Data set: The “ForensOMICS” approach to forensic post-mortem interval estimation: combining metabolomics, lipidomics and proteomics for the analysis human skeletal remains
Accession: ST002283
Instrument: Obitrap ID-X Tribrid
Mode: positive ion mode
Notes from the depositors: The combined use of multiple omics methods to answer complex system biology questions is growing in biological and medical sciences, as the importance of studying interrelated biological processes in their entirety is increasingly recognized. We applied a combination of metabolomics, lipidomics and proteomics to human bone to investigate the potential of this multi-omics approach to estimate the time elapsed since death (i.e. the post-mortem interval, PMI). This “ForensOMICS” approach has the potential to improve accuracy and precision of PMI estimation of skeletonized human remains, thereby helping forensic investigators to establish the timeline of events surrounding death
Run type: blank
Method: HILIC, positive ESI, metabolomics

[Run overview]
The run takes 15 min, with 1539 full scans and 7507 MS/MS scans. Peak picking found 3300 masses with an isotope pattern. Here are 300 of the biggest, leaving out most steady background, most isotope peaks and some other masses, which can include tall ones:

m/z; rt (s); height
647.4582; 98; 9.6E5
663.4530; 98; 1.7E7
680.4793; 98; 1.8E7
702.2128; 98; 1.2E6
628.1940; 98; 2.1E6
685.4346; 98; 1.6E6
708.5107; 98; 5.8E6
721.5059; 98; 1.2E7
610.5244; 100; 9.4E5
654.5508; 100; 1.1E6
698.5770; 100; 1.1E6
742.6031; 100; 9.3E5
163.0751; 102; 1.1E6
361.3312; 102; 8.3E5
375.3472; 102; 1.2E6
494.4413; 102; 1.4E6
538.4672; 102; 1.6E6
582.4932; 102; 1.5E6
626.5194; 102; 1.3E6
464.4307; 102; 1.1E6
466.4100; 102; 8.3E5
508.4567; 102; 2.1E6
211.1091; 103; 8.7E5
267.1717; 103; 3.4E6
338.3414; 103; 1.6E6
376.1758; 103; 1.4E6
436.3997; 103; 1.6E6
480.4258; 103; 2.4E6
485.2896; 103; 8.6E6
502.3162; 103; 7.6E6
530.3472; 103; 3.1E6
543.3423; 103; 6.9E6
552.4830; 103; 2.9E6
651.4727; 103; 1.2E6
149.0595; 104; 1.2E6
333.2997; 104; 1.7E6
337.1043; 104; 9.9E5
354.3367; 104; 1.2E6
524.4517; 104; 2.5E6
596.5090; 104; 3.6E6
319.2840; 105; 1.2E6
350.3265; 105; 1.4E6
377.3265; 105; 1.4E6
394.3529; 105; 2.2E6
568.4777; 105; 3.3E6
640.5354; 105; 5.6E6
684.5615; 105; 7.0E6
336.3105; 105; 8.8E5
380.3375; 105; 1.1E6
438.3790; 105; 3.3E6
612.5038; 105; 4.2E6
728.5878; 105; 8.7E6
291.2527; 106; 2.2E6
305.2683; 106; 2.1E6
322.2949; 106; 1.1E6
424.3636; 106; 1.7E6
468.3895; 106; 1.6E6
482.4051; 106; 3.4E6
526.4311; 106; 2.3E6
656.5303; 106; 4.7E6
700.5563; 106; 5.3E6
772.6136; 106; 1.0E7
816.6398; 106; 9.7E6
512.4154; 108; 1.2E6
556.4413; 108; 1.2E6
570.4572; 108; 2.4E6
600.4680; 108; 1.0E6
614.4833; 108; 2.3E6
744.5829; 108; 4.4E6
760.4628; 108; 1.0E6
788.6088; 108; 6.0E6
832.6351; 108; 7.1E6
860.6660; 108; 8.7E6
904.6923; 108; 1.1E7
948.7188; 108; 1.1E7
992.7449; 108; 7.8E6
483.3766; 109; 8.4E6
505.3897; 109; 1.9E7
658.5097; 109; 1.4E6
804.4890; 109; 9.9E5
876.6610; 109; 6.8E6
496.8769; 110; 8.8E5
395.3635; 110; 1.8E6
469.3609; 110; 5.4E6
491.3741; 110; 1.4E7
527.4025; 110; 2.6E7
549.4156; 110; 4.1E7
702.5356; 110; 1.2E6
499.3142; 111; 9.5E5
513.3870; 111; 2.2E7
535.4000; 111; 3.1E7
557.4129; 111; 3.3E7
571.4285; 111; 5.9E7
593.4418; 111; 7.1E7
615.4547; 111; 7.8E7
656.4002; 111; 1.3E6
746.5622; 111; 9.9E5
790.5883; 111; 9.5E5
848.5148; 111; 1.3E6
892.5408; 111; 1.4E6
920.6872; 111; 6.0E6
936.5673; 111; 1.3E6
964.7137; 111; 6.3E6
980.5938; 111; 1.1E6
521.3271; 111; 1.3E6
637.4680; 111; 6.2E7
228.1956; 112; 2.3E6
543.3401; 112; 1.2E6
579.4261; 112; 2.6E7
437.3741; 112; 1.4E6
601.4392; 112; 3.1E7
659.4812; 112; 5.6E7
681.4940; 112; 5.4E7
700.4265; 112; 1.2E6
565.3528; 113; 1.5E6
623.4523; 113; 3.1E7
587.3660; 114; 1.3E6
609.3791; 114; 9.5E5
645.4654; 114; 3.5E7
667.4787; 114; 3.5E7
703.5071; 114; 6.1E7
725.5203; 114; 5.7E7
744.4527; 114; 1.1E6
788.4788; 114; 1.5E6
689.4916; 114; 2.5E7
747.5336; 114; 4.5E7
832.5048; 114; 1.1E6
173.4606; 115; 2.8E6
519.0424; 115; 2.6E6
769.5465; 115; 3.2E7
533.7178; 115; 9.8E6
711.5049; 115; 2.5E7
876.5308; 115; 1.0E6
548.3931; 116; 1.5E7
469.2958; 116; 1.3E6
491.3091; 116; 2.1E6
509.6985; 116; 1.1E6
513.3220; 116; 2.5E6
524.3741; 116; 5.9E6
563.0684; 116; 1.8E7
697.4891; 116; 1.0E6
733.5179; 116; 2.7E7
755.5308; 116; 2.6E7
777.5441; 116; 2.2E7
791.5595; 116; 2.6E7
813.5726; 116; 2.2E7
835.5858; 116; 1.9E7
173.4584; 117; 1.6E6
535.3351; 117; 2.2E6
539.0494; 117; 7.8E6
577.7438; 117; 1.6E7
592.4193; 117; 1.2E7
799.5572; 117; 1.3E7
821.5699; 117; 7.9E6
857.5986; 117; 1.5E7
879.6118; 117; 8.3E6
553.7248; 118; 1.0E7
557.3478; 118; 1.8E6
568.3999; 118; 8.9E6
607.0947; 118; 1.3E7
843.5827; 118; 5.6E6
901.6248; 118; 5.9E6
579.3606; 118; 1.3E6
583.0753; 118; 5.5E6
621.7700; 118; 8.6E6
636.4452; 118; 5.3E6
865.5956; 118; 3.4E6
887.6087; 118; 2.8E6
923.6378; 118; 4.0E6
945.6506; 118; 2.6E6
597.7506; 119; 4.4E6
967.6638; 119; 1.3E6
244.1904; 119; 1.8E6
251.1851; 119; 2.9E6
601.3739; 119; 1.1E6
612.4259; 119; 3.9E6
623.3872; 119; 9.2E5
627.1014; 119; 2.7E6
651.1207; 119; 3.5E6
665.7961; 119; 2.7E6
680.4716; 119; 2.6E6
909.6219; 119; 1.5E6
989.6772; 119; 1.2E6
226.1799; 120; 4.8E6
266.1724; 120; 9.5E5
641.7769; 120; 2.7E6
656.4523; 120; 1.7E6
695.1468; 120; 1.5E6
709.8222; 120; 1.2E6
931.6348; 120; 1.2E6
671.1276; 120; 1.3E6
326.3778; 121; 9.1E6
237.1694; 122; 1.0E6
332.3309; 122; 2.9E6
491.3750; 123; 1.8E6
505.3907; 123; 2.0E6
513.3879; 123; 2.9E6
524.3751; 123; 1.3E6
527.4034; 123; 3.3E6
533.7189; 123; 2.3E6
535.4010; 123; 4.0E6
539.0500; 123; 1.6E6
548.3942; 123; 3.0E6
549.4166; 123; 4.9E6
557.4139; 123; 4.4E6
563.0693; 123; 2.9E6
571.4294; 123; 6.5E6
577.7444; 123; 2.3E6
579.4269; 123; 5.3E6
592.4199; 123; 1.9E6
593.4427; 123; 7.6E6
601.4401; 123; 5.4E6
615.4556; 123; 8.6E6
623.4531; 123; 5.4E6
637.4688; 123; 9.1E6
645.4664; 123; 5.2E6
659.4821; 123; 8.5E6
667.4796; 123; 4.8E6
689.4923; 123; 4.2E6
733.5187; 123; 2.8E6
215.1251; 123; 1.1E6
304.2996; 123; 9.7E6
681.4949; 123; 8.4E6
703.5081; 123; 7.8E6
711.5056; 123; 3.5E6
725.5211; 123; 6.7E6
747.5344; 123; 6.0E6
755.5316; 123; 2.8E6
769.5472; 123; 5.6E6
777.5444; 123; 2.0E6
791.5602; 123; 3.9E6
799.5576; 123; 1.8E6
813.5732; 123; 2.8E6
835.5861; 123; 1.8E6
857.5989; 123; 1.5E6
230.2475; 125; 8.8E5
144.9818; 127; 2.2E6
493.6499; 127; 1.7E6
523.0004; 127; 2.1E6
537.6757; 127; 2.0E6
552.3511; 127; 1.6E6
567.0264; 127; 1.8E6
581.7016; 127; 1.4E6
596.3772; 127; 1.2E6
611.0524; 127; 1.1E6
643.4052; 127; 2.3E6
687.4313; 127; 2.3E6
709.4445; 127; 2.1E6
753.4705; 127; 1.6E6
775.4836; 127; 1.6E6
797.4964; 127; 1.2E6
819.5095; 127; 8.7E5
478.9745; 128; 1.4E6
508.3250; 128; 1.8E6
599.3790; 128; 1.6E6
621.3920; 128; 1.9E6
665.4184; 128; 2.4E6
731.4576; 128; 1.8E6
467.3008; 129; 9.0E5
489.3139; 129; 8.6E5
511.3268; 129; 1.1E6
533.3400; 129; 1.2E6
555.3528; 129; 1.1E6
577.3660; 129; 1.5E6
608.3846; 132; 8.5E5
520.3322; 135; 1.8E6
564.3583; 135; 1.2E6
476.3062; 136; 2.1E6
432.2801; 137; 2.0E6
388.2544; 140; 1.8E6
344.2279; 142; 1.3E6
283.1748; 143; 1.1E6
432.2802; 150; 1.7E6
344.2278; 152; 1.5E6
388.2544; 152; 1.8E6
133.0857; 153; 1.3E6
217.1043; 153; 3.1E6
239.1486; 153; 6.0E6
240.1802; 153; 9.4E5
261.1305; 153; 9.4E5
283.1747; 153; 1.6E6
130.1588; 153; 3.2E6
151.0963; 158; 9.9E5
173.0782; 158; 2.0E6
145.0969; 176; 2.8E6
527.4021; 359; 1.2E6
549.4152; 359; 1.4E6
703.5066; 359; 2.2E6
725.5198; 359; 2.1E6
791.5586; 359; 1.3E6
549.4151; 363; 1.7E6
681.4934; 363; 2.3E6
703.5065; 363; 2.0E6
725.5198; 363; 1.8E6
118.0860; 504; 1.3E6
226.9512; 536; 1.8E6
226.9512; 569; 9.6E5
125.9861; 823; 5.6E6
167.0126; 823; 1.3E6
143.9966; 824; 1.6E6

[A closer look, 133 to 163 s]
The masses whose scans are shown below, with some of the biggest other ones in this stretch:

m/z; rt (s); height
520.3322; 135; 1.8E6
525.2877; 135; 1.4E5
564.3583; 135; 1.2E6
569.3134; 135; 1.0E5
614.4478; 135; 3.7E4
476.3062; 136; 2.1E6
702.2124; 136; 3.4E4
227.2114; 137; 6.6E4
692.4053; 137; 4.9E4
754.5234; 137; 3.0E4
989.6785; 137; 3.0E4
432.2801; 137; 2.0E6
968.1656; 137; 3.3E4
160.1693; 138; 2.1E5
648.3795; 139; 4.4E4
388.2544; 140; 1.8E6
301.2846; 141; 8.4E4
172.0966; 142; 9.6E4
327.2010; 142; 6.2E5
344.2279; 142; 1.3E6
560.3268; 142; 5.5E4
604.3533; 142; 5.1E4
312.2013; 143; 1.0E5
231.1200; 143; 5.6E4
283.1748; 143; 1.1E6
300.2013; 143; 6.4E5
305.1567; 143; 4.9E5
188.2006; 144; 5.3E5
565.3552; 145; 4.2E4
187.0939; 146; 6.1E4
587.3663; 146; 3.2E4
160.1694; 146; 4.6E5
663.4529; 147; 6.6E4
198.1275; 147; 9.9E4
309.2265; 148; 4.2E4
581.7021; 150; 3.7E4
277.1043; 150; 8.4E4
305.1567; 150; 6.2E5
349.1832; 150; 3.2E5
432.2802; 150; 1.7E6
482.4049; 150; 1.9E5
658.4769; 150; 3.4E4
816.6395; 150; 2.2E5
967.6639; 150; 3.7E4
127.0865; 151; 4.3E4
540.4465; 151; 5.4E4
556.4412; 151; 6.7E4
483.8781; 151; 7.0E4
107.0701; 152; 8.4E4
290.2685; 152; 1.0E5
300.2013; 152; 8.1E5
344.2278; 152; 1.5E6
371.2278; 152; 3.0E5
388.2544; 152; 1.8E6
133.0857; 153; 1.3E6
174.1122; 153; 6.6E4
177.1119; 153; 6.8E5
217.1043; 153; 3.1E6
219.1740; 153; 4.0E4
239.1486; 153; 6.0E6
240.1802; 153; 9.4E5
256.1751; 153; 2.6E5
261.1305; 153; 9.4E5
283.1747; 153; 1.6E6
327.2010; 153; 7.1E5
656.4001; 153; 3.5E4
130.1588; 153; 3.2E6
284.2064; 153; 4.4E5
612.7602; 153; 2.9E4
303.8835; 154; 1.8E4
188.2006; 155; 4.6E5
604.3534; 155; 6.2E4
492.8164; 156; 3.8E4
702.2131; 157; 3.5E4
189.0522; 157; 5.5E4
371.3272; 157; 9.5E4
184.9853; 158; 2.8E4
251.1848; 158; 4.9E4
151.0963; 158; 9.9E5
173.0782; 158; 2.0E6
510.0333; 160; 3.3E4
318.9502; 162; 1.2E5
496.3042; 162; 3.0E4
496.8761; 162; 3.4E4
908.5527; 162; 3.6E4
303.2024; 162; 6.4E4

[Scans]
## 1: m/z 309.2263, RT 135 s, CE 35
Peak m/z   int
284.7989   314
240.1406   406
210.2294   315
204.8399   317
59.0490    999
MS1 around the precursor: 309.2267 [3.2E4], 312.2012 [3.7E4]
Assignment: [M+H]+ of C15H32O6; best candidate, uncertain: PPG (5), CC(O)COC(C)COC(C)COC(C)COC(C)CO. Some main peaks are unassigned, so the spectrum may be mixed.

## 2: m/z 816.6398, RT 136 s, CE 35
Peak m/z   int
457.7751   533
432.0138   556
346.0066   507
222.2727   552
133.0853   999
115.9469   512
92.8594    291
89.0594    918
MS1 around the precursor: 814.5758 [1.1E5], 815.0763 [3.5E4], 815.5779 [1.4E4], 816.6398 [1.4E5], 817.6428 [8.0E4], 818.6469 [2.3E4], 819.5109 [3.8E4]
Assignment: Ion formula probably C42H90NO13+. A better scan would help confirm this.

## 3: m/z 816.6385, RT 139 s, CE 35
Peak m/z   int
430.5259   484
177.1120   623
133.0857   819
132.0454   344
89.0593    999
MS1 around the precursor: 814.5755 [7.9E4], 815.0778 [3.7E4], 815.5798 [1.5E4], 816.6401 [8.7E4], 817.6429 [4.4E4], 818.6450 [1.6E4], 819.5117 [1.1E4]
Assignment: Ion formula probably C42H90NO13+. Confidence 0.72.
Assigned peaks: 177.1120 C8H17O4+; 133.0857 C6H13O3+; 89.0593 C4H9O2+

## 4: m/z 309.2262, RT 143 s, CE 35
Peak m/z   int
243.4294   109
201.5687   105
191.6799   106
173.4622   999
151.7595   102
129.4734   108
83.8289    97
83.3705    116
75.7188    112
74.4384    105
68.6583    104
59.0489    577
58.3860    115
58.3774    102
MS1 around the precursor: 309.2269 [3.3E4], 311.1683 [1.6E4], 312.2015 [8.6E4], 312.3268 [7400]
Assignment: Ion formula probably C15H33O6+. A better scan would help confirm this. Some main peaks are unassigned, so the spectrum may be mixed.

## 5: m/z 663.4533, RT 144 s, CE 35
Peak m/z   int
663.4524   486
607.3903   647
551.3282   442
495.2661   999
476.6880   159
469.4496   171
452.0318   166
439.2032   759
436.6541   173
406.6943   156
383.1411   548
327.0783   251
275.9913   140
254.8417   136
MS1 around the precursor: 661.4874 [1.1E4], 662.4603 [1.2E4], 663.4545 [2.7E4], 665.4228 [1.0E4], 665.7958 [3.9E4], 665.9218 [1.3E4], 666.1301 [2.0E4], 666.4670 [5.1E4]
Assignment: [M+H]+ of C42H63O4P; probably Tris(2,4-di-tert-butylphenyl)phosphate, CC(C)(C)c1ccc(OP(=O)(Oc2ccc(C(C)(C)C)cc2C(C)(C)C)Oc2ccc(C(C)(C)C)cc2C(C)(C)C)c(C(C)(C)C)c1 or a near isomer. Confidence 0.80. Likely class: Organic phosphoric acids and derivatives.
Ranked candidates for C42H63O4P [M+H]+: Tris(2,4-di-tert-butylphenyl)phosphate, CC(C)(C)c1ccc(OP(=O)(Oc2ccc(C(C)(C)C)cc2C(C)(C)C)Oc2ccc(C(C)(C)C)cc2C(C)(C)C)c(C(C)(C)C)c1 32%; none of these 68%
Assigned peaks: 663.4524 C42H64O4P+ (precursor); 607.3903 C38H56O4P+; 551.3282 C34H48O4P+; 495.2661 C30H40O4P+; 439.2032 C26H32O4P+; 383.1411 C22H24O4P+

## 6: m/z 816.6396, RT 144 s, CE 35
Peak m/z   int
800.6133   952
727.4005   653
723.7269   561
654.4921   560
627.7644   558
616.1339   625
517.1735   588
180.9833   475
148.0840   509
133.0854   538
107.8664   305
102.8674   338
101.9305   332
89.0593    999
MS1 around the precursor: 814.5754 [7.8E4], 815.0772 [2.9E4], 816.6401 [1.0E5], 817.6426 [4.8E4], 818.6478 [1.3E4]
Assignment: Ion formula probably C42H90NO13+. A better scan would help confirm this. Some main peaks are unassigned, so the spectrum may be mixed.

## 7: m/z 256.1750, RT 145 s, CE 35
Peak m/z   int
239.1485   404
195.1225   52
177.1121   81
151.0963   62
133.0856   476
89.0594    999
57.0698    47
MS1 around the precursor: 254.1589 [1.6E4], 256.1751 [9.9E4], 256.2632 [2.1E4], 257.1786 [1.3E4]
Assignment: [M+NH4]+ of C10H22O6: pentaethylene glycol, OCCOCCOCCOCCOCCO. Confidence 0.90. Likely class: Organooxygen compounds.
Ranked candidates for C10H22O6 [M+NH4]+: pentaethylene glycol, OCCOCCOCCOCCOCCO 90%; none of these 10%
Assigned peaks: 239.1485 C10H23O6+; 195.1225 C8H19O5+ (piece *OCCOCCOCCOCCO); 177.1121 C8H17O4+ (piece *CCOCCOCCOCCO); 151.0963 C6H15O4+ (piece *OCCOCCOCCO); 133.0856 C6H13O3+ (piece *CCOCCOCCO); 89.0594 C4H9O2+ (piece *CCOCCO); 57.0698 C4H9+

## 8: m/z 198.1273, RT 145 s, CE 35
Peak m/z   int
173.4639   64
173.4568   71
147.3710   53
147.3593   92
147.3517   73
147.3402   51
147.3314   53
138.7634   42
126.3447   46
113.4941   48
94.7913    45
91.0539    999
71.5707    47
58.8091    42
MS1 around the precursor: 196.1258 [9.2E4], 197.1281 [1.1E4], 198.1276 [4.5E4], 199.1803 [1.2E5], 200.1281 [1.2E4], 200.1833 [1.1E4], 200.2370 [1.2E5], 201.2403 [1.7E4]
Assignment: Ion formula C14H16N+; adduct and structure open. A better scan would help confirm this. Confidence 0.97.
Assigned peaks: 91.0539 C7H7+

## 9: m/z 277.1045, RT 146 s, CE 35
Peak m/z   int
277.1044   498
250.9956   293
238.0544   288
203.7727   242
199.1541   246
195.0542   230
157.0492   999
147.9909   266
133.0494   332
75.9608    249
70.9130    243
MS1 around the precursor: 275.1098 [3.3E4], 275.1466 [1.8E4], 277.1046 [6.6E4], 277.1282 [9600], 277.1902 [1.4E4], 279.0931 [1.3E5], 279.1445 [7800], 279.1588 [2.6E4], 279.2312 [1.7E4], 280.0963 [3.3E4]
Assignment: Ion formula C10H22KO6+; adduct and structure open. This ion alone may not settle the call.

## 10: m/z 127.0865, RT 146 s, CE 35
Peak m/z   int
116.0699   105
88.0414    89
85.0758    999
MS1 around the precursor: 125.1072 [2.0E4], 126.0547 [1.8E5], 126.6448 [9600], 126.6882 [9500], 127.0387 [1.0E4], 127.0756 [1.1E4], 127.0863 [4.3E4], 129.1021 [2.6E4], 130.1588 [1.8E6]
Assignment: C6H11N2O+; most likely C6H10N2O as [M+H]+. No structure assigned. Confidence 0.79.
Assigned peaks: 85.0758 C4H9N2+

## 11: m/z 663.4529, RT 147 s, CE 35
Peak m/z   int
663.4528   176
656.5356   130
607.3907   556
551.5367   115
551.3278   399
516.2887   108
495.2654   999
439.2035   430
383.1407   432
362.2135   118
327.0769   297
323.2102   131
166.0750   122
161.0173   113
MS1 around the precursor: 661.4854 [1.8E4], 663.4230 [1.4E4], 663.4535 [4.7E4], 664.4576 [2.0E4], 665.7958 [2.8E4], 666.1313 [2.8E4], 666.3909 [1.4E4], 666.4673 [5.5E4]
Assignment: [M+H]+ of C42H63O4P; a weak lead is Tris(2,4-di-tert-butylphenyl)phosphate, CC(C)(C)c1ccc(OP(=O)(Oc2ccc(C(C)(C)C)cc2C(C)(C)C)Oc2ccc(C(C)(C)C)cc2C(C)(C)C)c(C(C)(C)C)c1 or something close to it. Confidence 0.69.
Ranked candidates for C42H63O4P [M+H]+: Tris(2,4-di-tert-butylphenyl)phosphate, CC(C)(C)c1ccc(OP(=O)(Oc2ccc(C(C)(C)C)cc2C(C)(C)C)Oc2ccc(C(C)(C)C)cc2C(C)(C)C)c(C(C)(C)C)c1 37%; tris(3,5-ditert-butylphenyl) phosphate, CC(C)(C)c1cc(OP(=O)(Oc2cc(C(C)(C)C)cc(C(C)(C)C)c2)Oc2cc(C(C)(C)C)cc(C(C)(C)C)c2)cc(C(C)(C)C)c1 4%; none of these 59%
Assigned peaks: 663.4528 C42H64O4P+ (precursor); 607.3907 C38H56O4P+; 551.3278 C34H48O4P+; 495.2654 C30H40O4P+; 439.2035 C26H32O4P+; 383.1407 C22H24O4P+

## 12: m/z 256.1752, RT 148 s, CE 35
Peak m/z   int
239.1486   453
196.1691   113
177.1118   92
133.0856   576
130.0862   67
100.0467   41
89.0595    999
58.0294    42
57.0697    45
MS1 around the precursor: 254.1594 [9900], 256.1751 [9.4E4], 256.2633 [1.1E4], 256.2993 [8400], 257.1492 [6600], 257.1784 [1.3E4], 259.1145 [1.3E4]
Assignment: Likely pentaethylene glycol, OCCOCCOCCOCCOCCO (C10H22O6, [M+NH4]+). Confidence 0.90. Likely class: Organooxygen compounds.
Ranked candidates for C10H22O6 [M+NH4]+: pentaethylene glycol, OCCOCCOCCOCCOCCO 90%; none of these 10%
Assigned peaks: 239.1486 C10H23O6+; 177.1118 C8H17O4+ (piece *CCOCCOCCOCCO); 133.0856 C6H13O3+ (piece *CCOCCOCCO); 89.0595 C4H9O2+ (piece *CCOCCO); 57.0697 C4H9+

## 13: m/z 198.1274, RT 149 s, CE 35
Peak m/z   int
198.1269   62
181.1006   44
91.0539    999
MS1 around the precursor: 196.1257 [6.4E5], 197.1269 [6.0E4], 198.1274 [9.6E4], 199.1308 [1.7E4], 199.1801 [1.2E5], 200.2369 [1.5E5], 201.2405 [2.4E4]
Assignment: Ion formula C14H16N+; adduct and structure open. Confidence 0.99.
Assigned peaks: 198.1269 C14H16N+ (precursor); 181.1006 C14H13+; 91.0539 C7H7+

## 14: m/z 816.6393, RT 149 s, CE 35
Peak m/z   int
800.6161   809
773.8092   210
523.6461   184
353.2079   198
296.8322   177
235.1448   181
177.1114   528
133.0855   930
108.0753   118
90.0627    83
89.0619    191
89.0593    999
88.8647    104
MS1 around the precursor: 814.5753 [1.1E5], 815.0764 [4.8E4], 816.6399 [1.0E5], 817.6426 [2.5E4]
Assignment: Ion formula probably C42H90NO13+. A better scan would help confirm this. Confidence 0.71.
Ranked candidates for C42H86O13 [M+NH4]+: CCCCCCCCCCCCCCCCCCOCCOCCOCCOCCOCCOCCOCCOCCOCCOCCOCCOCCO 11%; none of these 89%
Assigned peaks: 353.2079 C23H29O3+; 177.1114 C8H17O4+; 133.0855 C6H13O3+; 89.0593 C4H9O2+

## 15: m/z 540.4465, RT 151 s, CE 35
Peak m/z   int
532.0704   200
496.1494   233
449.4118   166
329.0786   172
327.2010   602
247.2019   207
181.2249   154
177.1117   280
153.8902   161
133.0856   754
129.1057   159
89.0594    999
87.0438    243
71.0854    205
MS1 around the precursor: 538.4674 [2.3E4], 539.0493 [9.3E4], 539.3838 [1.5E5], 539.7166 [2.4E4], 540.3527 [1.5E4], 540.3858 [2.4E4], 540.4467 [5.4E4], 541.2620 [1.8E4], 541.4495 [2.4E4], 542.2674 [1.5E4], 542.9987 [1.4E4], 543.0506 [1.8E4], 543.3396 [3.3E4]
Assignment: [M+NH4]+ of C28H58O8; a weak lead is CCCCCCCCCCCCCCOCCOCCOCCOCCOCCOCCOCCO or something close to it. Confidence 0.51.
Ranked candidates for C28H58O8 [M+NH4]+: CCCCCCCCCCCCCCOCCOCCOCCOCCOCCOCCOCCO 34%; none of these 66%
Assigned peaks: 327.2010 C14H31O8+; 87.0438 C4H7O2+; 71.0854 C5H11+

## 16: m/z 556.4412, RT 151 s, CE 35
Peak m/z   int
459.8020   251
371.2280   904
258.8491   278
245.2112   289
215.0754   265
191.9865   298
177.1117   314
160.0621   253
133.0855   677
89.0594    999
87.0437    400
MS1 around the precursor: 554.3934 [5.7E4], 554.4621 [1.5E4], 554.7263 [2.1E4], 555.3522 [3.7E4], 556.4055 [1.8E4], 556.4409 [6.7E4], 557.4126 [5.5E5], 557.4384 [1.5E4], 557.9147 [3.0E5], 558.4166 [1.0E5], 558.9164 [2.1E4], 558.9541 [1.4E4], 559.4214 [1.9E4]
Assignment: [M+NH4]+ of C28H58O9; a weak lead is Octaethylene glycol monododecyl ether, CCCCCCCCCCCCOCCOCCOCCOCCOCCOCCOCCOCCO or something close to it. Confidence 0.52. Likely class: Organooxygen compounds.
Ranked candidates for C28H58O9 [M+NH4]+: Octaethylene glycol monododecyl ether, CCCCCCCCCCCCOCCOCCOCCOCCOCCOCCOCCOCCO 41%; none of these 59%
Assigned peaks: 371.2280 C16H35O9+; 245.2112 C14H29O3+; 215.0754 C6H15O8+; 177.1117 C8H17O4+; 133.0855 C6H13O3+; 89.0594 C4H9O2+; 87.0437 C4H7O2+

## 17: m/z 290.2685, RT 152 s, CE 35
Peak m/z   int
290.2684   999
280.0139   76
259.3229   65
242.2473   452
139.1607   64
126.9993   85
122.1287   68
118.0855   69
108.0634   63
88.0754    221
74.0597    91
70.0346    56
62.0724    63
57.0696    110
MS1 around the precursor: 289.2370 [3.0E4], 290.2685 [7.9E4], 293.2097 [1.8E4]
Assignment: Ion formula probably C16H36NO3+. Confidence 0.71.
Assigned peaks: 290.2684 C16H36NO3+ (precursor); 242.2473 C15H32NO+; 118.0855 C5H12NO2+; 88.0754 C4H10NO+; 74.0597 C3H8NO+; 57.0696 C4H9+

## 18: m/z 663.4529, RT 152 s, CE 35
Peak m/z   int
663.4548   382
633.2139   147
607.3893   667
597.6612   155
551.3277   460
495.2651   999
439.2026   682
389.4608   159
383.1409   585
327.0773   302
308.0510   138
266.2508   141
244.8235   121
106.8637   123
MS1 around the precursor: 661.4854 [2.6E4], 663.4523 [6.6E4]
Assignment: [M+H]+ of C42H63O4P; a weak lead is Tris(2,4-di-tert-butylphenyl)phosphate, CC(C)(C)c1ccc(OP(=O)(Oc2ccc(C(C)(C)C)cc2C(C)(C)C)Oc2ccc(C(C)(C)C)cc2C(C)(C)C)c(C(C)(C)C)c1 or something close to it. Confidence 0.69.
Ranked candidates for C42H63O4P [M+H]+: Tris(2,4-di-tert-butylphenyl)phosphate, CC(C)(C)c1ccc(OP(=O)(Oc2ccc(C(C)(C)C)cc2C(C)(C)C)Oc2ccc(C(C)(C)C)cc2C(C)(C)C)c(C(C)(C)C)c1 37%; tris(3,5-ditert-butylphenyl) phosphate, CC(C)(C)c1cc(OP(=O)(Oc2cc(C(C)(C)C)cc(C(C)(C)C)c2)Oc2cc(C(C)(C)C)cc(C(C)(C)C)c2)cc(C(C)(C)C)c1 4%; none of these 59%
Assigned peaks: 663.4548 C42H64O4P+ (precursor); 607.3893 C38H56O4P+; 551.3277 C34H48O4P+; 495.2651 C30H40O4P+; 439.2026 C26H32O4P+; 383.1409 C22H24O4P+

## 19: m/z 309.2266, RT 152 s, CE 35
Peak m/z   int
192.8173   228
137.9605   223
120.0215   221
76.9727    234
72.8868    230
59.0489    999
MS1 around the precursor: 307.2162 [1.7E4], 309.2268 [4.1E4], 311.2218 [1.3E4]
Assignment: [M+H]+ of C15H32O6; best candidate, uncertain: PPG (5), CC(O)COC(C)COC(C)COC(C)COC(C)CO.

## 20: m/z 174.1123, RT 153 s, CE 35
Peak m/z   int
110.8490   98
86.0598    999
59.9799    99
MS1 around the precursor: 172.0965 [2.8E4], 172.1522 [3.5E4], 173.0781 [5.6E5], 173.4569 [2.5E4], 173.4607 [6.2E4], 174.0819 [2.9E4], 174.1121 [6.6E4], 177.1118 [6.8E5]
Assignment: C8H16NO3+; most likely C8H15NO3 as [M+H]+. No structure assigned. Confidence 0.71.
Assigned peaks: 86.0598 C4H8NO+

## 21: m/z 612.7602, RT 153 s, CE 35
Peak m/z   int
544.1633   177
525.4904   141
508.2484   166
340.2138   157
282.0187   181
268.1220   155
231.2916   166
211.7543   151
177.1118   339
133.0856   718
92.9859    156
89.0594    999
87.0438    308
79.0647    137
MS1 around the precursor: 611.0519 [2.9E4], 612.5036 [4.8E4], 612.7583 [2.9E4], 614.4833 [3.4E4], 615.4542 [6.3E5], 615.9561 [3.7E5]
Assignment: No annotation. The spectrum may be mixed.

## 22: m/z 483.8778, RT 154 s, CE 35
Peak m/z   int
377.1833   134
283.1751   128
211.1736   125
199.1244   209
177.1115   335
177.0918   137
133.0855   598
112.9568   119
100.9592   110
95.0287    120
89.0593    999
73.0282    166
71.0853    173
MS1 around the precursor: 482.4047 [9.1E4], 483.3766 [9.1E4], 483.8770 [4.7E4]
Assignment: No annotation. The spectrum may be mixed.

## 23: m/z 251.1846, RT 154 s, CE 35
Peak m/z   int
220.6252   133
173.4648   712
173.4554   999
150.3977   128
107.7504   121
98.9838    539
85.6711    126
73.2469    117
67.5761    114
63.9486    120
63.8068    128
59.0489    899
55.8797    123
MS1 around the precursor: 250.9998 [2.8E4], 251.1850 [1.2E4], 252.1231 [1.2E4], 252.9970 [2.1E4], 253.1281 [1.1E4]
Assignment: Ion formula C12H27O5+; adduct and structure open. A better scan would help confirm this. Some main peaks are unassigned, so the spectrum may be mixed. The spectrum may be mixed.

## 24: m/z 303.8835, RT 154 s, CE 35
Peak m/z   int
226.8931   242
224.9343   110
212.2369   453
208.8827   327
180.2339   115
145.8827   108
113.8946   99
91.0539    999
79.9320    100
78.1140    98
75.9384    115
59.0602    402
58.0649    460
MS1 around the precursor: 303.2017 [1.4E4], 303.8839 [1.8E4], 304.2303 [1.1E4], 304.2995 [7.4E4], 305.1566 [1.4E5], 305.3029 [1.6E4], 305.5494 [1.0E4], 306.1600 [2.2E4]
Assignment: No annotation. The spectrum may be mixed.

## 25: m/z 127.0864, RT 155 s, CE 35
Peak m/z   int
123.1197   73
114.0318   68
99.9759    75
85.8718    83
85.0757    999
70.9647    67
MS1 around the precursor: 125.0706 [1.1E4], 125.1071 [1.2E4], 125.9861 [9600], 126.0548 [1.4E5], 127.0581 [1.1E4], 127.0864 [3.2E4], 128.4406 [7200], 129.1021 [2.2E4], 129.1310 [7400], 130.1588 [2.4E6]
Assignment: Ion formula probably C6H11N2O+. Confidence 0.88.
Assigned peaks: 85.0757 C4H9N2+

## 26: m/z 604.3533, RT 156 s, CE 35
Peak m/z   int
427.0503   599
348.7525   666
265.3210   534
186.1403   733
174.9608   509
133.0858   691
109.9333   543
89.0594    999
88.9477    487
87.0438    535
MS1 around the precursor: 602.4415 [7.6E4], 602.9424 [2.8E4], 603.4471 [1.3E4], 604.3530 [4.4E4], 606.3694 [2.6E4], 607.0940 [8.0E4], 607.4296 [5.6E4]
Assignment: Ion formula C26H54NO14+; adduct and structure open. A better scan would help confirm this. Some main peaks are unassigned, so the spectrum may be mixed.

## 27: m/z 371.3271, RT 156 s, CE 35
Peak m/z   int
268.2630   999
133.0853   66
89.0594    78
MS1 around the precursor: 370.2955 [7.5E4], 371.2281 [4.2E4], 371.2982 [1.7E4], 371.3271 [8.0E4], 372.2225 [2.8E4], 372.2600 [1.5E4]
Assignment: Ion formula C21H43N2O3+; adduct and structure open. Confidence 0.99.
Assigned peaks: 268.2630 C17H34NO+

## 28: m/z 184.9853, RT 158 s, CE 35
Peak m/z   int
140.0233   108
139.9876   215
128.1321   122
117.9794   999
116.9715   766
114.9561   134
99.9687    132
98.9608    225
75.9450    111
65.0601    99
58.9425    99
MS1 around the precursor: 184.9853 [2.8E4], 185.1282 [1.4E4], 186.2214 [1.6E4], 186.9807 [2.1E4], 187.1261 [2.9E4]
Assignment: Likely inorganic or metal-containing ion. Confidence 0.80.

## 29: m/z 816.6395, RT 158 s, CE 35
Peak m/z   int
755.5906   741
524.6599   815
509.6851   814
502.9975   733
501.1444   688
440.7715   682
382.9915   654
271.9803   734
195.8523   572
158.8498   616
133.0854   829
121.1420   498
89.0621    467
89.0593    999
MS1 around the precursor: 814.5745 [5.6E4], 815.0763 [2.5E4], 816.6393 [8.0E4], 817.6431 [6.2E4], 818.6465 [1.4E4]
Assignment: Ion formula probably C42H90NO13+. A better scan would help confirm this.

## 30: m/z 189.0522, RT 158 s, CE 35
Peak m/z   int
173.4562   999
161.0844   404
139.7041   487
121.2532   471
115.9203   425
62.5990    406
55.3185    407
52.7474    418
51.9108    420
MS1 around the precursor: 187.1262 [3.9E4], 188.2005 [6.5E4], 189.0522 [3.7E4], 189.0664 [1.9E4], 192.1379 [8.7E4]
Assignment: Ion formula C6H14KO4+; adduct and structure open. This ion alone may not settle the call. Some main peaks are unassigned, so the spectrum may be mixed.

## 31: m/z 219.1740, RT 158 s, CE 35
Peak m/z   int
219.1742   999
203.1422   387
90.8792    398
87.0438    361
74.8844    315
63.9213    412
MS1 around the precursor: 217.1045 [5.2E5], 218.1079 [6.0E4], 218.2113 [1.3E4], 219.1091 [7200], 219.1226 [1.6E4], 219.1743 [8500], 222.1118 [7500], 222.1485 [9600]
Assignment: Ion formula C15H23O+; adduct and structure open. A better scan would help confirm this. Some main peaks are unassigned, so the spectrum may be mixed. The spectrum may be mixed.

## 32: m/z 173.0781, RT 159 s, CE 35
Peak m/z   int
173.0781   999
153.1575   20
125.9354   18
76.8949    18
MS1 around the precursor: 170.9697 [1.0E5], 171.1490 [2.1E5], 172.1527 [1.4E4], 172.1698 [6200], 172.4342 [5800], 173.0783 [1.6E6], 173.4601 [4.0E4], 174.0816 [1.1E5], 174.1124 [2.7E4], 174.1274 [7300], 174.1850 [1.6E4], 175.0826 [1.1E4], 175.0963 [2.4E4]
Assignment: Appears at about the same time as scan 30, and together they fit one molecule, C6H14O4, as [M+K]+ there and [M+Na]+ here. The ion is then C6H14NaO4+.

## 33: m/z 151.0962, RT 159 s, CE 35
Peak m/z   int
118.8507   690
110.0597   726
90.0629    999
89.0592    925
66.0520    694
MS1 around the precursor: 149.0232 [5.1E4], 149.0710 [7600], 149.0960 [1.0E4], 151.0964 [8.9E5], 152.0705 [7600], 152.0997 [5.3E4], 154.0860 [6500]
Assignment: Appears at about the same time as scan 30, and the two masses fit one molecule, C6H14O4, as [M+K]+ there and [M+H]+ here. The ion is then C6H15O4+.

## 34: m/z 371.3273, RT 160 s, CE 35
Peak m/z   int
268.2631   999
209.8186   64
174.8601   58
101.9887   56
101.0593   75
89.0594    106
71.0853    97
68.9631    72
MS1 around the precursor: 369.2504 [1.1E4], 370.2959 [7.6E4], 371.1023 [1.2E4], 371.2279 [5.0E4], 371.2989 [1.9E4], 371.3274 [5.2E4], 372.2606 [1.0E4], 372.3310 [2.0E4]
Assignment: Ion formula C21H43N2O3+; adduct and structure open. A better scan would help confirm this. Confidence 0.97. The spectrum may be mixed.
Assigned peaks: 268.2631 C17H34NO+; 101.0593 C5H9O2+; 71.0853 C5H11+

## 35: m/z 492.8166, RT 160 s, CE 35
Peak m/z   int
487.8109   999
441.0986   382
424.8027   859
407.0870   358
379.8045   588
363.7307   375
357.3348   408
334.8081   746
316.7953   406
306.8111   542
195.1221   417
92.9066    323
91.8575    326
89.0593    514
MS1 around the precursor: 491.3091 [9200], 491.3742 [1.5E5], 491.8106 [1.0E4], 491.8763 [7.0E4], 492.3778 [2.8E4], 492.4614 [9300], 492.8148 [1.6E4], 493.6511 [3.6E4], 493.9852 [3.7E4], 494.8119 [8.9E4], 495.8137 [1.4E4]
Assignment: Likely inorganic or metal-containing ion. Confidence 0.65. The spectrum may be mixed.

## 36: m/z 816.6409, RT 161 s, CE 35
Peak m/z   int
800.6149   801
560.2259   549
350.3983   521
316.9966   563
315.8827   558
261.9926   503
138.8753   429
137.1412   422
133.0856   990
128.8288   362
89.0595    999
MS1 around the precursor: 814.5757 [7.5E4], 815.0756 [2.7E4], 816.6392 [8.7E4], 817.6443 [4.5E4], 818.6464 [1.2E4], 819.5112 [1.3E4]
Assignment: Ion formula probably C42H90NO13+. A better scan would help confirm this.

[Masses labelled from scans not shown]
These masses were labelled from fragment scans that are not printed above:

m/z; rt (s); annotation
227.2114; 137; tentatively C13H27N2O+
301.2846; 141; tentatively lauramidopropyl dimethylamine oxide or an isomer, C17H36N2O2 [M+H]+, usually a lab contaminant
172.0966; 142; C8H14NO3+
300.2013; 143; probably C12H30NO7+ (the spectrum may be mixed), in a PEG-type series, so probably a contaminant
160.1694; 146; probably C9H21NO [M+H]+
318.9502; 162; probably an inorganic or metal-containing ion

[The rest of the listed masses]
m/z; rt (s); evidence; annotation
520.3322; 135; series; probably an ethoxylated polymer, one of a series with steps of C2H4O
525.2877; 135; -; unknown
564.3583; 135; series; probably an ethoxylated polymer, one of a series with steps of C2H4O
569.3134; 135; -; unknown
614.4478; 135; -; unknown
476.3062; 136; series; probably an ethoxylated polymer, one of a series with steps of C2H4O
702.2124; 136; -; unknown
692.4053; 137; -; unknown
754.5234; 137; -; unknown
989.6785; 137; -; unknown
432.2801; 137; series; probably an ethoxylated polymer, one of a series with steps of C2H4O
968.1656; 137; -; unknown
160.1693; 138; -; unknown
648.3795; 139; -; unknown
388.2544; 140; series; probably an ethoxylated polymer, one of a series with steps of C2H4O
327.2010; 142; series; probably an ethoxylated polymer, one of a series with steps of C2H4O
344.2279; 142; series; probably an ethoxylated polymer, one of a series with steps of C2H4O
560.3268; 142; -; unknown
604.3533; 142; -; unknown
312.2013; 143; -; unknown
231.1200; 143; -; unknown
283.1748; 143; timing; probably [M+H]+ of the molecule that gives 300.2013 (C12H26O7), in a PEG-type series, so probably a contaminant
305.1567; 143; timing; probably [M+Na]+ of the molecule that gives 300.2013 (C12H26O7), in a PEG-type series, so probably a contaminant
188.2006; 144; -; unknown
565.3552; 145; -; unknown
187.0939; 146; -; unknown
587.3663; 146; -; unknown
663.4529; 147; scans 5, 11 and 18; likely Tris(2,4-di-tert-butylphenyl)phosphate or an isomer, C42H63O4P [M+H]+, usually a lab contaminant
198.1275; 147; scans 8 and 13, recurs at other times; probably C14H16N+ (perhaps background, or a peak's tail)
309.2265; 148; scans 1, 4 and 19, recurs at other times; tentatively PPG (5), C15H32O6 [M+H]+ (the spectrum may be mixed), usually a lab contaminant (perhaps background, or a peak's tail)
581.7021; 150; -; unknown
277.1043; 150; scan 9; probably C10H22KO6+
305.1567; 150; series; probably an ethoxylated polymer, one of a series with steps of C2H4O
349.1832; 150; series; probably an ethoxylated polymer, one of a series with steps of C2H4O
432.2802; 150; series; probably an ethoxylated polymer, one of a series with steps of C2H4O
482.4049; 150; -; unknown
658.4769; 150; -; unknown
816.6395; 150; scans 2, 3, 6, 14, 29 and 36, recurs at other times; tentatively C42H90NO13+ (perhaps background, or a peak's tail)
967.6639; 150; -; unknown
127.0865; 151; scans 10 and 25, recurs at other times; probably C6H10N2O [M+H]+ (perhaps background, or a peak's tail)
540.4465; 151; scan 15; tentatively CCCCCCCCCCCCCCOCCOCCOCCOCCOCCOCCOCCO or an isomer, C28H58O8 [M+NH4]+, usually a lab contaminant
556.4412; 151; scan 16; tentatively Octaethylene glycol monododecyl ether or an isomer, C28H58O9 [M+NH4]+, usually a lab contaminant
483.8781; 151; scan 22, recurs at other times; unknown (perhaps background, or a peak's tail)
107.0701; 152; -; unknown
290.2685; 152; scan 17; tentatively C16H36NO3+
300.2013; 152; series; probably an ethoxylated polymer, one of a series with steps of C2H4O
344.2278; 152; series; probably an ethoxylated polymer, one of a series with steps of C2H4O
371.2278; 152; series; probably an ethoxylated polymer, one of a series with steps of C2H4O
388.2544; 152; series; probably an ethoxylated polymer, one of a series with steps of C2H4O
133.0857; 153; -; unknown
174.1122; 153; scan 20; probably C8H15NO3 [M+H]+
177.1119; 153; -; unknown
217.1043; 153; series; probably an ethoxylated polymer, one of a series with steps of C2H4O
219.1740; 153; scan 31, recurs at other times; probably C15H23O+ (the spectrum may be mixed) (perhaps background, or a peak's tail)
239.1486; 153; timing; probably [M+H]+ of the molecule that gives 256.1751 (pentaethylene glycol), usually a lab contaminant
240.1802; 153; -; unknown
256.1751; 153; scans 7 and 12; pentaethylene glycol, C10H22O6 [M+NH4]+, usually a lab contaminant
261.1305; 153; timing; probably [M+Na]+ of the molecule that gives 256.1751 (pentaethylene glycol), usually a lab contaminant
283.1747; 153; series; probably an ethoxylated polymer, one of a series with steps of C2H4O
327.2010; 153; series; probably an ethoxylated polymer, one of a series with steps of C2H4O
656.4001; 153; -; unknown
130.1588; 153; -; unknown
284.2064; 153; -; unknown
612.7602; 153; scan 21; unknown
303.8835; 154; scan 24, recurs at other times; unknown (perhaps background, or a peak's tail)
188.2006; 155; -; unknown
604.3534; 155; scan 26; probably C26H54NO14+ (the spectrum may be mixed)
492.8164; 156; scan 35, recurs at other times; probably an inorganic or metal-containing ion (perhaps background, or a peak's tail)
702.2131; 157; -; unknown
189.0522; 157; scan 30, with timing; probably [M+K]+ of the molecule that gives 173.0782 (C6H14O4), in a PEG-type series, so probably a contaminant
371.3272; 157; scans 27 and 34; C21H43N2O3+
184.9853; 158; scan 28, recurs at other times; probably an inorganic or metal-containing ion (perhaps background, or a peak's tail)
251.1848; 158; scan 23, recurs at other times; probably C12H27O5+ (the spectrum may be mixed) (perhaps background, or a peak's tail)
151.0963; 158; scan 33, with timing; probably [M+H]+ of the molecule that gives 173.0782 (C6H14O4), in a PEG-type series, so probably a contaminant
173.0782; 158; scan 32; probably C6H14NaO4+, which with 151.0963 and 189.0522 fits [M+Na]+ of C6H14O4, in a PEG-type series, so probably a contaminant
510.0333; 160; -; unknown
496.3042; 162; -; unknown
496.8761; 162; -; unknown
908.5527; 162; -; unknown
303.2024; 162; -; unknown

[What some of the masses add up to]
- At 143 s, 3 masses probably come from one molecule, C12H26O7, in a PEG-type series, so probably a contaminant: 300.2013 [M+NH4]+, 283.1748 [M+H]+ and 305.1567 [M+Na]+.
- At 153 s, 3 masses probably come from one molecule, pentaethylene glycol (C10H22O6), usually a lab contaminant: 256.1751 [M+NH4]+, 239.1486 [M+H]+ and 261.1305 [M+Na]+.
- At 158 s, 3 masses probably come from one molecule, C6H14O4, in a PEG-type series, so probably a contaminant: 173.0782 [M+Na]+, 151.0963 [M+H]+ and 189.0522 [M+K]+.